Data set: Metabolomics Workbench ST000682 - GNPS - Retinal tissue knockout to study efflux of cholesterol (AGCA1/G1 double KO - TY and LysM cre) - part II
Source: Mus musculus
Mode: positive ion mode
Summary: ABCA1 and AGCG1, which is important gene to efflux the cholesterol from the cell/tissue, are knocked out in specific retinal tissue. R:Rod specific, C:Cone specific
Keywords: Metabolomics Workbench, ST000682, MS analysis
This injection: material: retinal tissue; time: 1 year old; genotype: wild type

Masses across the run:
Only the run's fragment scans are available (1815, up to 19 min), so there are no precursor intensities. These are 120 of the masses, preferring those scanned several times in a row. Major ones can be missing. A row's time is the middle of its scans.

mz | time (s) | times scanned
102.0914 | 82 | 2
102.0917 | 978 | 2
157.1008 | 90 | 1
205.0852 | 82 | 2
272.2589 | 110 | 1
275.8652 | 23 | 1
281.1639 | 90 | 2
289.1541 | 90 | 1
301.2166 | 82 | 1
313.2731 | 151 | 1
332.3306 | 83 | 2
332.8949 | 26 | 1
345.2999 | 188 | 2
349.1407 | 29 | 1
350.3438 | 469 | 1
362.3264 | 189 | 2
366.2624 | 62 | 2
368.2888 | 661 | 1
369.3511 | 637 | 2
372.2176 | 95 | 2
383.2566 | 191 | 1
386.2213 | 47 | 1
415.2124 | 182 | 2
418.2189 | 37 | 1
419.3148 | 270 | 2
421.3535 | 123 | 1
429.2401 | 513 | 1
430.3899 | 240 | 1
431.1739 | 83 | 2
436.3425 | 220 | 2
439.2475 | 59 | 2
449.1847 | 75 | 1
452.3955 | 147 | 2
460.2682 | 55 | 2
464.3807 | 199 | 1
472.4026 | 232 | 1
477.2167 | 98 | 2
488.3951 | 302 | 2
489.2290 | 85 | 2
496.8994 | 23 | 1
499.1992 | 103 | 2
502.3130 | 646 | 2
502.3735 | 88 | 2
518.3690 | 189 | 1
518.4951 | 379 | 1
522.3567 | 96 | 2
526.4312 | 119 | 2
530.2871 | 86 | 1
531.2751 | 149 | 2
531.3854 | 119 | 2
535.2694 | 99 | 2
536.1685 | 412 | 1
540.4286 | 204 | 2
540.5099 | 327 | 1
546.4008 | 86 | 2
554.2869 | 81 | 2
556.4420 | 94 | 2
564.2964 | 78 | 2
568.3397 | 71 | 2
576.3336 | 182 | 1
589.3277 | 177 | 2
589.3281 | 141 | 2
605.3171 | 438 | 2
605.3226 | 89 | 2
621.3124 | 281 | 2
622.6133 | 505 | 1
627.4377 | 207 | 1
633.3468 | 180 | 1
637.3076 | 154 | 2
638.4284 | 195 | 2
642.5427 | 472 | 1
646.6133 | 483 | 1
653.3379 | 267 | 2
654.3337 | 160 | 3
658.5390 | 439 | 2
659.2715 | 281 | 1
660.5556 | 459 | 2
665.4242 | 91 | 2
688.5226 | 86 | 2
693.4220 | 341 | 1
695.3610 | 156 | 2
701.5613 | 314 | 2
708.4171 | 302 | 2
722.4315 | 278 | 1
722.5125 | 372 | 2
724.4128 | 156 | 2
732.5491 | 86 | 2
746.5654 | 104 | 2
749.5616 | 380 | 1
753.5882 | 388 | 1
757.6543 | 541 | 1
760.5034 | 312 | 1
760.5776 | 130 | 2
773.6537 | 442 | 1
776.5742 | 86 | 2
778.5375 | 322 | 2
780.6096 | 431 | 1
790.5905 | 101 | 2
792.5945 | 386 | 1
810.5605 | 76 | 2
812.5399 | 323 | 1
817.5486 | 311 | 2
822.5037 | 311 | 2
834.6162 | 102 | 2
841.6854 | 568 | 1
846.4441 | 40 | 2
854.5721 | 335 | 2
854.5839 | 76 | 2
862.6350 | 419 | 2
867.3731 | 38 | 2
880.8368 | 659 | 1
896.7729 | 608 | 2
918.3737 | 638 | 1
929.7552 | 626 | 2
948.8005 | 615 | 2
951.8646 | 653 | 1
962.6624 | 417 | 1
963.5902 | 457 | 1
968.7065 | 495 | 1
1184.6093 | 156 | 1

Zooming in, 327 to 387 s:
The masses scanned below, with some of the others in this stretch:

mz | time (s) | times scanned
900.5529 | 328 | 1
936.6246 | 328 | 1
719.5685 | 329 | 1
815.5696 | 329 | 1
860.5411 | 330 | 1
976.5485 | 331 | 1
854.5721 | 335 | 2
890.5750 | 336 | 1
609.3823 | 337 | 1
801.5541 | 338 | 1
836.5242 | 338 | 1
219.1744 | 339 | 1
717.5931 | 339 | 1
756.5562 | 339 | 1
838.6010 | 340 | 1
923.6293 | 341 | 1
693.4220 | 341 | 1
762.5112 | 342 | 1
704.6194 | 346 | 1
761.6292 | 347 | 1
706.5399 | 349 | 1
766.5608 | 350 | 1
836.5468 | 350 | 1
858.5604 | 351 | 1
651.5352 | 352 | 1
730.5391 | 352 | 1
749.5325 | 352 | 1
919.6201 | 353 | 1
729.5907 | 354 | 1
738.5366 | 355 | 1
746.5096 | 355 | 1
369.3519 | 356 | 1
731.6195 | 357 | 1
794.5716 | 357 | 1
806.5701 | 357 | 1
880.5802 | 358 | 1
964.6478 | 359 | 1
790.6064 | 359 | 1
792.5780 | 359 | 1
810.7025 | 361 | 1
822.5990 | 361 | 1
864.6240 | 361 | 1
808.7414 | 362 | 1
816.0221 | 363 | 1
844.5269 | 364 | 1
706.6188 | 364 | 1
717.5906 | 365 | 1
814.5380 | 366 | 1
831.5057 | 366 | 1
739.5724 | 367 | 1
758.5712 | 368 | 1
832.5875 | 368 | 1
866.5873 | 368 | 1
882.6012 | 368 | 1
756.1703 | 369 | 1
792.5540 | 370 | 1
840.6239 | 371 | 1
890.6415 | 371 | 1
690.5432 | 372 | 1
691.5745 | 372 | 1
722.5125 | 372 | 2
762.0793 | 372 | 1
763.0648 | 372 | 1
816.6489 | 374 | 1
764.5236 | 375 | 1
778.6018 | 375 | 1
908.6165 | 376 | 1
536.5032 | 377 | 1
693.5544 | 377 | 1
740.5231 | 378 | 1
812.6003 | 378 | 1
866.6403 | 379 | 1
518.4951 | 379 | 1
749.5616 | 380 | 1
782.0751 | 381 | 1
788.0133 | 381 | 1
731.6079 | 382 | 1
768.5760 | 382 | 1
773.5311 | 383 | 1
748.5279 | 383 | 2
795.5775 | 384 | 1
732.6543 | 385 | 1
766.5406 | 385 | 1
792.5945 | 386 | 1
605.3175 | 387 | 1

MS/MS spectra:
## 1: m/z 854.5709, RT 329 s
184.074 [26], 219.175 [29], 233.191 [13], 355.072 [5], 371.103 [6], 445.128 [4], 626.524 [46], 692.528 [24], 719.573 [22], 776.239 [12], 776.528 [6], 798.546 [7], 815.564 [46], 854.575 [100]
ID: Level 3: PC 42:10 | C50H80NO8P | [M+H]+. Sum composition; the individual chains are not resolved.
Peaks: m/z 184.074 C5H15NO4P+ | m/z 219.175 C15H23O+ | m/z 233.191 C16H25O+ | m/z 355.072 C19H16O5P+ | m/z 371.103 C20H20O5P+ | m/z 626.524 C37H73NO4P+ | m/z 776.528 C44H75NO8P+ (loss of C6H6) | m/z 798.546 C47H77NO7P+ (loss of C3H4O) | m/z 815.564 C48H80O8P+ (loss of C2HN) | m/z 854.575 C50H81NO8P+ (precursor)

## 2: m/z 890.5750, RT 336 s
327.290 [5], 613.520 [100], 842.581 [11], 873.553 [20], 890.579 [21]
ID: Likely formula C46H81O13P ([M+NH4]+, ion C46H85NO13P+). Likely class: Glycerophospholipids.
Peaks: m/z 327.290 C20H39O3+ | m/z 613.520 C40H69O4+ | m/z 873.553 C46H82O13P+ (loss of NH3) | m/z 890.579 C46H85NO13P+ (precursor)

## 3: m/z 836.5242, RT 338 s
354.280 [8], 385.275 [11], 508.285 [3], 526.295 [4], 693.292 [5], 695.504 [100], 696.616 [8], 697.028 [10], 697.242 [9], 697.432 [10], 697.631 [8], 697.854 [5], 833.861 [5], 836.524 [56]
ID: Level 3: PE 44:12 | C49H74NO8P | [M+H]+.
Peaks: m/z 354.280 C24H36NO+ | m/z 385.275 C25H37O3+ | m/z 695.504 C47H67O4+ (loss of C2H8NO4P) | m/z 836.524 C49H75NO8P+ (precursor)

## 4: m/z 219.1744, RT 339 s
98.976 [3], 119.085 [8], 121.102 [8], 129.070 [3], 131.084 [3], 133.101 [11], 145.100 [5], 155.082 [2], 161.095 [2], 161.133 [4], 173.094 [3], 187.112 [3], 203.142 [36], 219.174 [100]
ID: Ion formula C15H23O+; adduct and structure open.
Peaks: m/z 119.085 C9H11+ (loss of C6H12O) | m/z 121.102 C9H13+ (loss of C6H10O) | m/z 133.101 C10H13+ (loss of C5H10O) | m/z 145.100 C11H13+ (loss of C4H10O) | m/z 161.095 C11H13O+ (loss of C4H10) | m/z 161.133 C12H17+ (loss of C3H6O) | m/z 203.142 C14H19O+ (loss of CH4) | m/z 219.174 C15H23O+ (precursor)

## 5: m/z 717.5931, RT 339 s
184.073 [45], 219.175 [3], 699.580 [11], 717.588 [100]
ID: [M+H]+ of SM 35:1;O2, C40H81N2O6P (rule-based lipid annotation). Only the total of carbons and double bonds is known.
Peaks: m/z 184.073 C5H15NO4P+ | m/z 219.175 C15H23O+ | m/z 699.580 C40H80N2O5P+ (loss of H2O) | m/z 717.588 C40H82N2O6P+ (precursor)

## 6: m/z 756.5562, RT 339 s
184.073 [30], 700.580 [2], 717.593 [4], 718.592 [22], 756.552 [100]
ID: phosphatidylcholine; PC 34:3; C42H78NO8P; [M+H]+.
Peaks: m/z 184.073 C5H15NO4P+ | m/z 756.552 C42H79NO8P+ (precursor)

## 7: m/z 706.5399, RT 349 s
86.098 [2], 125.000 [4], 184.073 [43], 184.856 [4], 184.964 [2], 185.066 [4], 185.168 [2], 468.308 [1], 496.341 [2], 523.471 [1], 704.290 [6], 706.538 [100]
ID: Lipid: PC 30:0 (C38H76NO8P, [M+H]+). Sum composition; the individual chains are not resolved.
Peaks: m/z 125.000 C2H6O4P+ | m/z 184.073 C5H15NO4P+ | m/z 496.341 C24H51NO7P+ | m/z 706.538 C38H77NO8P+ (precursor)

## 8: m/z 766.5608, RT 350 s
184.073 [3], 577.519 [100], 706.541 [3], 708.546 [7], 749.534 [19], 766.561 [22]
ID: Level 3: PG 34:1 | C40H77O10P | [M+NH4]+. Sum composition; the individual chains are not resolved.
Peaks: m/z 577.519 C37H69O4+ | m/z 749.534 C40H78O10P+ (loss of NH3) | m/z 766.561 C40H81NO10P+ (precursor)

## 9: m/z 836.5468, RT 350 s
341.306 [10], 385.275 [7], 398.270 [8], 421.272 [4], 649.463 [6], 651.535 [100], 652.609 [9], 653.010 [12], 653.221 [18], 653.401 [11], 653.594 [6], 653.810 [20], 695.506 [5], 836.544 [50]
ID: [M+H]+ of PS 40:6, C46H78NO10P (rule-based lipid annotation). Sum composition; the individual chains are not resolved.
Peaks: m/z 341.306 C21H41O3+ | m/z 385.275 C25H37O3+ | m/z 653.401 C35H60NO8P+• | m/z 836.544 C46H79NO10P+ (precursor)

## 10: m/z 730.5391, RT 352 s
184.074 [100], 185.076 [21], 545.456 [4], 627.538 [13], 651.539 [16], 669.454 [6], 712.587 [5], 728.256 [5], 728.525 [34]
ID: Fragments are those of a phosphatidylcholine. Mass fits PC 32:2, C40H76NO8P, as [M+H]+. Only the total of carbons and double bonds is known.
Peaks: m/z 184.074 C5H15NO4P+ | m/z 651.539 C39H74NO4P+•

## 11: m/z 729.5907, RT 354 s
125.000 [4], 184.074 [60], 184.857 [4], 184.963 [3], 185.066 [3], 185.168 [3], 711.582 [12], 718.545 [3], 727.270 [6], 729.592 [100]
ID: SM 36:2;O2, C41H81N2O6P, [M+H]+; sphingomyelin by its class-specific fragments.
Peaks: m/z 125.000 C2H6O4P+ | m/z 184.074 C5H15NO4P+ | m/z 711.582 C41H80N2O5P+ (loss of H2O) | m/z 729.592 C41H82N2O6P+ (precursor)

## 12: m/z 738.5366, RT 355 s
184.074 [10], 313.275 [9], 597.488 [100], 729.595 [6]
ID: Ranked ion formulas (unconfirmed): C40H78NNaO7P+ 0.18.

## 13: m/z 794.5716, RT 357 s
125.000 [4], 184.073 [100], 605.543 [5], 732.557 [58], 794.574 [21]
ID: Ion formula C45H81NO8P+; adduct and structure open.
Peaks: m/z 184.073 C5H15NO4P+ | m/z 794.574 C45H81NO8P+ (precursor)

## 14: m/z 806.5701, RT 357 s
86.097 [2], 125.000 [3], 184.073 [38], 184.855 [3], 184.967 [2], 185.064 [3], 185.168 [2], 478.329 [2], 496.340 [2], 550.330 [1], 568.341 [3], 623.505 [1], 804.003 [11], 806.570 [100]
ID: Level 3: PC 38:6 | C46H80NO8P | [M+H]+.
Peaks: m/z 86.097 C5H12N+ | m/z 125.000 C2H6O4P+ | m/z 184.073 C5H15NO4P+ | m/z 568.341 C30H51NO7P+ | m/z 806.570 C46H81NO8P+ (precursor)

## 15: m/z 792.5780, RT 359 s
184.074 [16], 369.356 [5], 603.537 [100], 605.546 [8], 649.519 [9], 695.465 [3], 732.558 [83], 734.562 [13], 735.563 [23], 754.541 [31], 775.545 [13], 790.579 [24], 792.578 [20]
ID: Ion formula C42H83NO10P+; adduct and structure open. Likely class: Glycerophospholipids.
Peaks: m/z 184.074 C5H15NO4P+ | m/z 603.537 C39H71O4+ | m/z 649.519 C36H74O7P+ (loss of C6H9NO3) | m/z 732.558 C40H79NO8P+ (loss of C2H4O2) | m/z 775.545 C42H80O10P+ (loss of NH3) | m/z 792.578 C42H83NO10P+ (precursor)

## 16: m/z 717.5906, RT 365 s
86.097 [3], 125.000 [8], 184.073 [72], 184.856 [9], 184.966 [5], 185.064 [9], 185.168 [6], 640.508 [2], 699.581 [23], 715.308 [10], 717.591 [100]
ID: SM 35:1;O2, C40H81N2O6P, [M+H]+; sphingomyelin by its class-specific fragments. Sum composition; the individual chains are not resolved.
Peaks: m/z 86.097 C5H12N+ | m/z 125.000 C2H6O4P+ | m/z 184.073 C5H15NO4P+ | m/z 699.581 C40H80N2O5P+ (loss of H2O) | m/z 717.591 C40H82N2O6P+ (precursor)

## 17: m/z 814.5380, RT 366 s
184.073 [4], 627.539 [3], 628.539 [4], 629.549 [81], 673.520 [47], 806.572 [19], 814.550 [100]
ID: Best ion formula, uncertain: C45H78NNaO8P+.

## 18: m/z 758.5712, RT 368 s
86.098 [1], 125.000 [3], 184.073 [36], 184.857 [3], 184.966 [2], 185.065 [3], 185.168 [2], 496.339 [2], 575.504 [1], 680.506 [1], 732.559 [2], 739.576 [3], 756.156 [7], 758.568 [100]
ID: Fragments are those of a phosphatidylcholine. Mass fits PC 34:2, C42H80NO8P, as [M+H]+.
Peaks: m/z 125.000 C2H6O4P+ | m/z 184.073 C5H15NO4P+ | m/z 496.339 C24H51NO7P+ | m/z 732.559 C40H79NO8P+ (loss of C2H2) | m/z 758.568 C42H81NO8P+ (precursor)

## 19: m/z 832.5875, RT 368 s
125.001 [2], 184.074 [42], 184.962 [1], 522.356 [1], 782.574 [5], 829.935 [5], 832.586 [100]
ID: Fragments are those of a phosphatidylcholine. Mass fits PC 40:7, C48H82NO8P, as [M+H]+. Only the total of carbons and double bonds is known.
Peaks: m/z 125.001 C2H6O4P+ | m/z 184.074 C5H15NO4P+ | m/z 782.574 C44H81NO8P+ (loss of C4H2) | m/z 832.586 C48H83NO8P+ (precursor)

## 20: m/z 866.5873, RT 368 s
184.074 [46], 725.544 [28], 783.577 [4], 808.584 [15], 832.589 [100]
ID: Best ion formula, uncertain: C48H85NO10P+.

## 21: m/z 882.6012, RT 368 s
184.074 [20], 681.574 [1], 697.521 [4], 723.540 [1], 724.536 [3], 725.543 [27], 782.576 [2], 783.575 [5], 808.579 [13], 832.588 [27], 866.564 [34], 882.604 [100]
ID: Level 3: PC 44:10 | C52H84NO8P | [M+H]+. Only the total of carbons and double bonds is known.
Peaks: m/z 184.074 C5H15NO4P+ | m/z 723.540 C49H71O4+ | m/z 832.588 C48H83NO8P+ (loss of C4H2) | m/z 866.564 C51H81NO8P+ (loss of CH4) | m/z 882.604 C52H85NO8P+ (precursor)

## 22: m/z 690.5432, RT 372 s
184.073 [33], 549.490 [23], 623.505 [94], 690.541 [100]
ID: Likely the lipid PC O-30:1 (C38H76NO7P, [M+H]+).
Peaks: m/z 184.073 C5H15NO4P+ | m/z 549.490 C35H65O4+ | m/z 690.541 C38H77NO7P+ (precursor)

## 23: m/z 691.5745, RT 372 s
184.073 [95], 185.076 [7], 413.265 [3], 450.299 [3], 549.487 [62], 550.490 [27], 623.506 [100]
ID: [M+H]+ of SM 33:0;O2, C38H79N2O6P (rule-based lipid annotation). Only the total of carbons and double bonds is known.
Peaks: m/z 184.073 C5H15NO4P+ | m/z 623.506 C37H70NO4P+•

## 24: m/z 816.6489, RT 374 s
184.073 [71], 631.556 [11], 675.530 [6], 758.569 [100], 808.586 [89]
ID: phosphatidylcholine; PC 38:1; C46H90NO8P; [M+H]+.
Peaks: m/z 184.073 C5H15NO4P+ | m/z 631.556 C40H73NO4+• | m/z 675.530 C38H76O7P+ (loss of C8H15NO) | m/z 758.569 C42H81NO8P+ (loss of C4H10)

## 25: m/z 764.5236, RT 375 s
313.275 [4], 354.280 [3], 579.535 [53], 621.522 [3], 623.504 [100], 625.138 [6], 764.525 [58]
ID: PE 38:6, C43H74NO8P, [M+H]+; phosphatidylethanolamine by its class-specific fragments. Sum composition; the individual chains are not resolved.
Peaks: m/z 313.275 C19H37O3+ | m/z 579.535 C37H71O4+ (loss of C6H4NO4P) | m/z 623.504 C41H67O4+ (loss of C2H8NO4P) | m/z 764.525 C43H75NO8P+ (precursor)

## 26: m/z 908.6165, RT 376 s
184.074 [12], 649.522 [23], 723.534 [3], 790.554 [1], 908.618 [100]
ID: Lipid: PC 46:11 (C54H86NO8P, [M+H]+). Sum composition; the individual chains are not resolved.
Peaks: m/z 184.074 C5H15NO4P+ | m/z 790.554 C49H77NO5P+ (loss of C5H10O3) | m/z 908.618 C54H87NO8P+ (precursor)

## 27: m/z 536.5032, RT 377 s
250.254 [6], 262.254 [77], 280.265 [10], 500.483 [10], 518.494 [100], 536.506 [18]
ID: Ion formula C34H66NO3+; adduct and structure open. Likely class: Sphingolipids.
Peaks: m/z 250.254 C17H32N+ | m/z 262.254 C18H32N+ | m/z 280.265 C18H34NO+ | m/z 500.483 C34H62NO+ (loss of 2 H2O) | m/z 518.494 C34H64NO2+ (loss of H2O) | m/z 536.506 C34H66NO3+ (precursor)

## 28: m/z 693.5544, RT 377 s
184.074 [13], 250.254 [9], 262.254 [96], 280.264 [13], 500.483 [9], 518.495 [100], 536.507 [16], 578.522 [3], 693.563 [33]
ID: Ranked ion formulas (unconfirmed): C37H78N2O7P+ 0.37.

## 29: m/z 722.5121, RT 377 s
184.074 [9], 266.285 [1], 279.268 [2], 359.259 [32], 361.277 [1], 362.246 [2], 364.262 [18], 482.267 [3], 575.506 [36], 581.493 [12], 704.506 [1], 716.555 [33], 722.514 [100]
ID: Ion formula C41H73NO7P+; adduct and structure open. Likely class: Glycerophospholipids.
Peaks: m/z 184.074 C5H15NO4P+ | m/z 279.268 C19H35O+ | m/z 359.259 C23H35O3+ | m/z 482.267 C25H41NO6P+ | m/z 575.506 C37H67O4+ (loss of C4H6NO3P) | m/z 581.493 C39H65O3+ (loss of C2H8NO4P) | m/z 704.506 C41H71NO6P+ (loss of H2O) | m/z 722.514 C41H73NO7P+ (precursor)

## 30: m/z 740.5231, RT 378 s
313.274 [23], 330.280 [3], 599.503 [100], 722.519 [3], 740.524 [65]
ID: Level 3: PE 36:4 | C41H74NO8P | [M+H]+. Sum composition; the individual chains are not resolved.
Peaks: m/z 313.274 C19H37O3+ | m/z 599.503 C39H67O4+ (loss of C2H8NO4P) | m/z 740.524 C41H75NO8P+ (precursor)

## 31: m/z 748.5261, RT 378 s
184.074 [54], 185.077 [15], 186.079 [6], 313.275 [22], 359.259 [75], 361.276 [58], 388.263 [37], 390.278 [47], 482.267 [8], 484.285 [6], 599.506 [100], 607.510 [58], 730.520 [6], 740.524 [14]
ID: Ion formula C43H75NO7P+; adduct and structure open. Likely class: Glycerophospholipids.
Peaks: m/z 184.074 C5H15NO4P+ | m/z 313.275 C19H37O3+ | m/z 359.259 C23H35O3+ | m/z 361.276 C23H37O3+ | m/z 482.267 C25H41NO6P+ | m/z 484.285 C25H43NO6P+ | m/z 599.506 C39H67O4+ (loss of C4H8NO3P) | m/z 607.510 C41H67O3+ (loss of C2H8NO4P) | m/z 730.520 C43H73NO6P+ (loss of H2O)

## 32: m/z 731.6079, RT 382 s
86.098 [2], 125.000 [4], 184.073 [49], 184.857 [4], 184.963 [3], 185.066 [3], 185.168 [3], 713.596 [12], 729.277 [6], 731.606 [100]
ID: SM 36:1;O2, C41H83N2O6P, [M+H]+; sphingomyelin by its class-specific fragments.
Peaks: m/z 125.000 C2H6O4P+ | m/z 184.073 C5H15NO4P+ | m/z 713.596 C41H82N2O5P+ (loss of H2O) | m/z 731.606 C41H84N2O6P+ (precursor)

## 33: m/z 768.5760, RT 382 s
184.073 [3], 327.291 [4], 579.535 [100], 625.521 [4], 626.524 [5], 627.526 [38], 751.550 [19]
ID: Fragments are those of a phosphatidylglycerol (or its isomer BMP). Mass fits PG 34:0, C40H79O10P, as [M+NH4]+. Sum composition; the individual chains are not resolved.
Peaks: m/z 579.535 C37H71O4+ | m/z 626.524 C37H73NO4P+ | m/z 751.550 C40H80O10P+ (loss of NH3)

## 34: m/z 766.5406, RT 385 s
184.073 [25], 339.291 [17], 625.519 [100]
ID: Ion formula C43H77NO8P+; adduct and structure open. Likely class: Glycerophospholipids.
Peaks: m/z 184.073 C5H15NO4P+ | m/z 339.291 C21H39O3+ | m/z 625.519 C41H69O4+ (loss of C2H8NO4P)

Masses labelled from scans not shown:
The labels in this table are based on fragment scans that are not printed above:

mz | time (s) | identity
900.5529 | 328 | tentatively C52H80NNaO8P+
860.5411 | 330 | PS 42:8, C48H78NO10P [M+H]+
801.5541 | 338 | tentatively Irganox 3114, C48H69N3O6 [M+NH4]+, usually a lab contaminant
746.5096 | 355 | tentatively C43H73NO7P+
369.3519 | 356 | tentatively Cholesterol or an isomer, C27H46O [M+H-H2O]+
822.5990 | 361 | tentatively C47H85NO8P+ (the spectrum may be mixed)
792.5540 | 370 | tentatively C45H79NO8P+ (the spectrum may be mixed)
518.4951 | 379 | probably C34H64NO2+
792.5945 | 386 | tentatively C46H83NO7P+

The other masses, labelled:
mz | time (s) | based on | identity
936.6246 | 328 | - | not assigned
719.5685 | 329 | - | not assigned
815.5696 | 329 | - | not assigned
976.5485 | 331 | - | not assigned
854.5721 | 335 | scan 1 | PC 42:10, C50H80NO8P [M+H]+
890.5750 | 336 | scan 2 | probably C46H81O13P [M+NH4]+
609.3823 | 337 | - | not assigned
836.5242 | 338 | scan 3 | PE 44:12, C49H74NO8P [M+H]+
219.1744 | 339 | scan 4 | C15H23O+
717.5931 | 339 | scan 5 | SM 35:1;O2, C40H81N2O6P [M+H]+
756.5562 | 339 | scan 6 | PC 34:3, C42H78NO8P [M+H]+
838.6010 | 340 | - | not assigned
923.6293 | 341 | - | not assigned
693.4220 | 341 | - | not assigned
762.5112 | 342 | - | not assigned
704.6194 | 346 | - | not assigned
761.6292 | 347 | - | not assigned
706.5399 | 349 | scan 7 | PC 30:0, C38H76NO8P [M+H]+
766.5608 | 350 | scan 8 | PG 34:1 or its isomer BMP, C40H77O10P [M+NH4]+
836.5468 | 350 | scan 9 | PS 40:6, C46H78NO10P [M+H]+
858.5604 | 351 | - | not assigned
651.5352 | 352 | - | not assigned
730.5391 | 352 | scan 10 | PC 32:2, C40H76NO8P [M+H]+
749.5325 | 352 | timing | probably [M+H]+ of the molecule that gives 766.5608 (PG 34:1 or its isomer BMP)
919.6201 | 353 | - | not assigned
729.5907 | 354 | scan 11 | SM 36:2;O2, C41H81N2O6P [M+H]+
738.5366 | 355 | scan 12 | not assigned
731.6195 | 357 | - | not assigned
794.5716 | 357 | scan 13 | C45H81NO8P+
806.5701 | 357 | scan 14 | PC 38:6, C46H80NO8P [M+H]+
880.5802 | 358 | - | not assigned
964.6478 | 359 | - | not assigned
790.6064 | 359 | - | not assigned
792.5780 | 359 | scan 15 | C42H83NO10P+
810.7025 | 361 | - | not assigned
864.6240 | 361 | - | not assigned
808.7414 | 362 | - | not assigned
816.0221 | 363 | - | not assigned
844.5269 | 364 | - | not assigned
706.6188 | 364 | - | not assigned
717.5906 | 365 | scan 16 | SM 35:1;O2, C40H81N2O6P [M+H]+
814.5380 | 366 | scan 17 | tentatively C45H78NNaO8P+
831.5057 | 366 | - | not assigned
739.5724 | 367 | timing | probably [M+Na]+ of the molecule that gives 717.5906 (SM 35:1;O2)
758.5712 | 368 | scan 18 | PC 34:2, C42H80NO8P [M+H]+
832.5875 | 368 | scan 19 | PC 40:7, C48H82NO8P [M+H]+
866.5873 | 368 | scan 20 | tentatively C48H85NO10P+
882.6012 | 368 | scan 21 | PC 44:10, C52H84NO8P [M+H]+
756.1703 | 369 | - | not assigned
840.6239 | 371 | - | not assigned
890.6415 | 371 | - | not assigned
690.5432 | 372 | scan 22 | likely PC O-30:1, C38H76NO7P [M+H]+
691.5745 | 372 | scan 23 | SM 33:0;O2, C38H79N2O6P [M+H]+
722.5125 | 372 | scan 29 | C41H73NO7P+
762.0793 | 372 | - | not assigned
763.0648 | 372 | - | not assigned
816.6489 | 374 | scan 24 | PC 38:1, C46H90NO8P [M+H]+
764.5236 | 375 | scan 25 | PE 38:6, C43H74NO8P [M+H]+
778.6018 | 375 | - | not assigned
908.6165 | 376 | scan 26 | PC 46:11, C54H86NO8P [M+H]+
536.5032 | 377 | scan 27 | C34H66NO3+
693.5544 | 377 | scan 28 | not assigned
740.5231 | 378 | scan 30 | PE 36:4, C41H74NO8P [M+H]+
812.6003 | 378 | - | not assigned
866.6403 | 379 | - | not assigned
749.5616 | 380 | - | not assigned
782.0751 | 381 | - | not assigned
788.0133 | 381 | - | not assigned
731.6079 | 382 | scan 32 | SM 36:1;O2, C41H83N2O6P [M+H]+
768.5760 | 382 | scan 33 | PG 34:0 or its isomer BMP, C40H79O10P [M+NH4]+
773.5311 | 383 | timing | probably [M+Na]+ of the molecule that gives 768.5760 (PG 34:0 or its isomer BMP)
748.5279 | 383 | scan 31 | C43H75NO7P+
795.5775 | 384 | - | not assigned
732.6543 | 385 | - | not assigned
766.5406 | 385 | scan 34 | C43H77NO8P+
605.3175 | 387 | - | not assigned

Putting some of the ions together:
- At 350 s, 2 masses probably come from one molecule, PG 34:1 or its isomer BMP (C40H77O10P): 766.5608 [M+NH4]+ and 749.5325 [M+H]+.
- At 365 s, 2 masses probably come from one molecule, SM 35:1;O2 (C40H81N2O6P): 717.5906 [M+H]+ and 739.5724 [M+Na]+.
- At 382 s, 2 masses probably come from one molecule, PG 34:0 or its isomer BMP (C40H79O10P): 768.5760 [M+NH4]+ and 773.5311 [M+Na]+.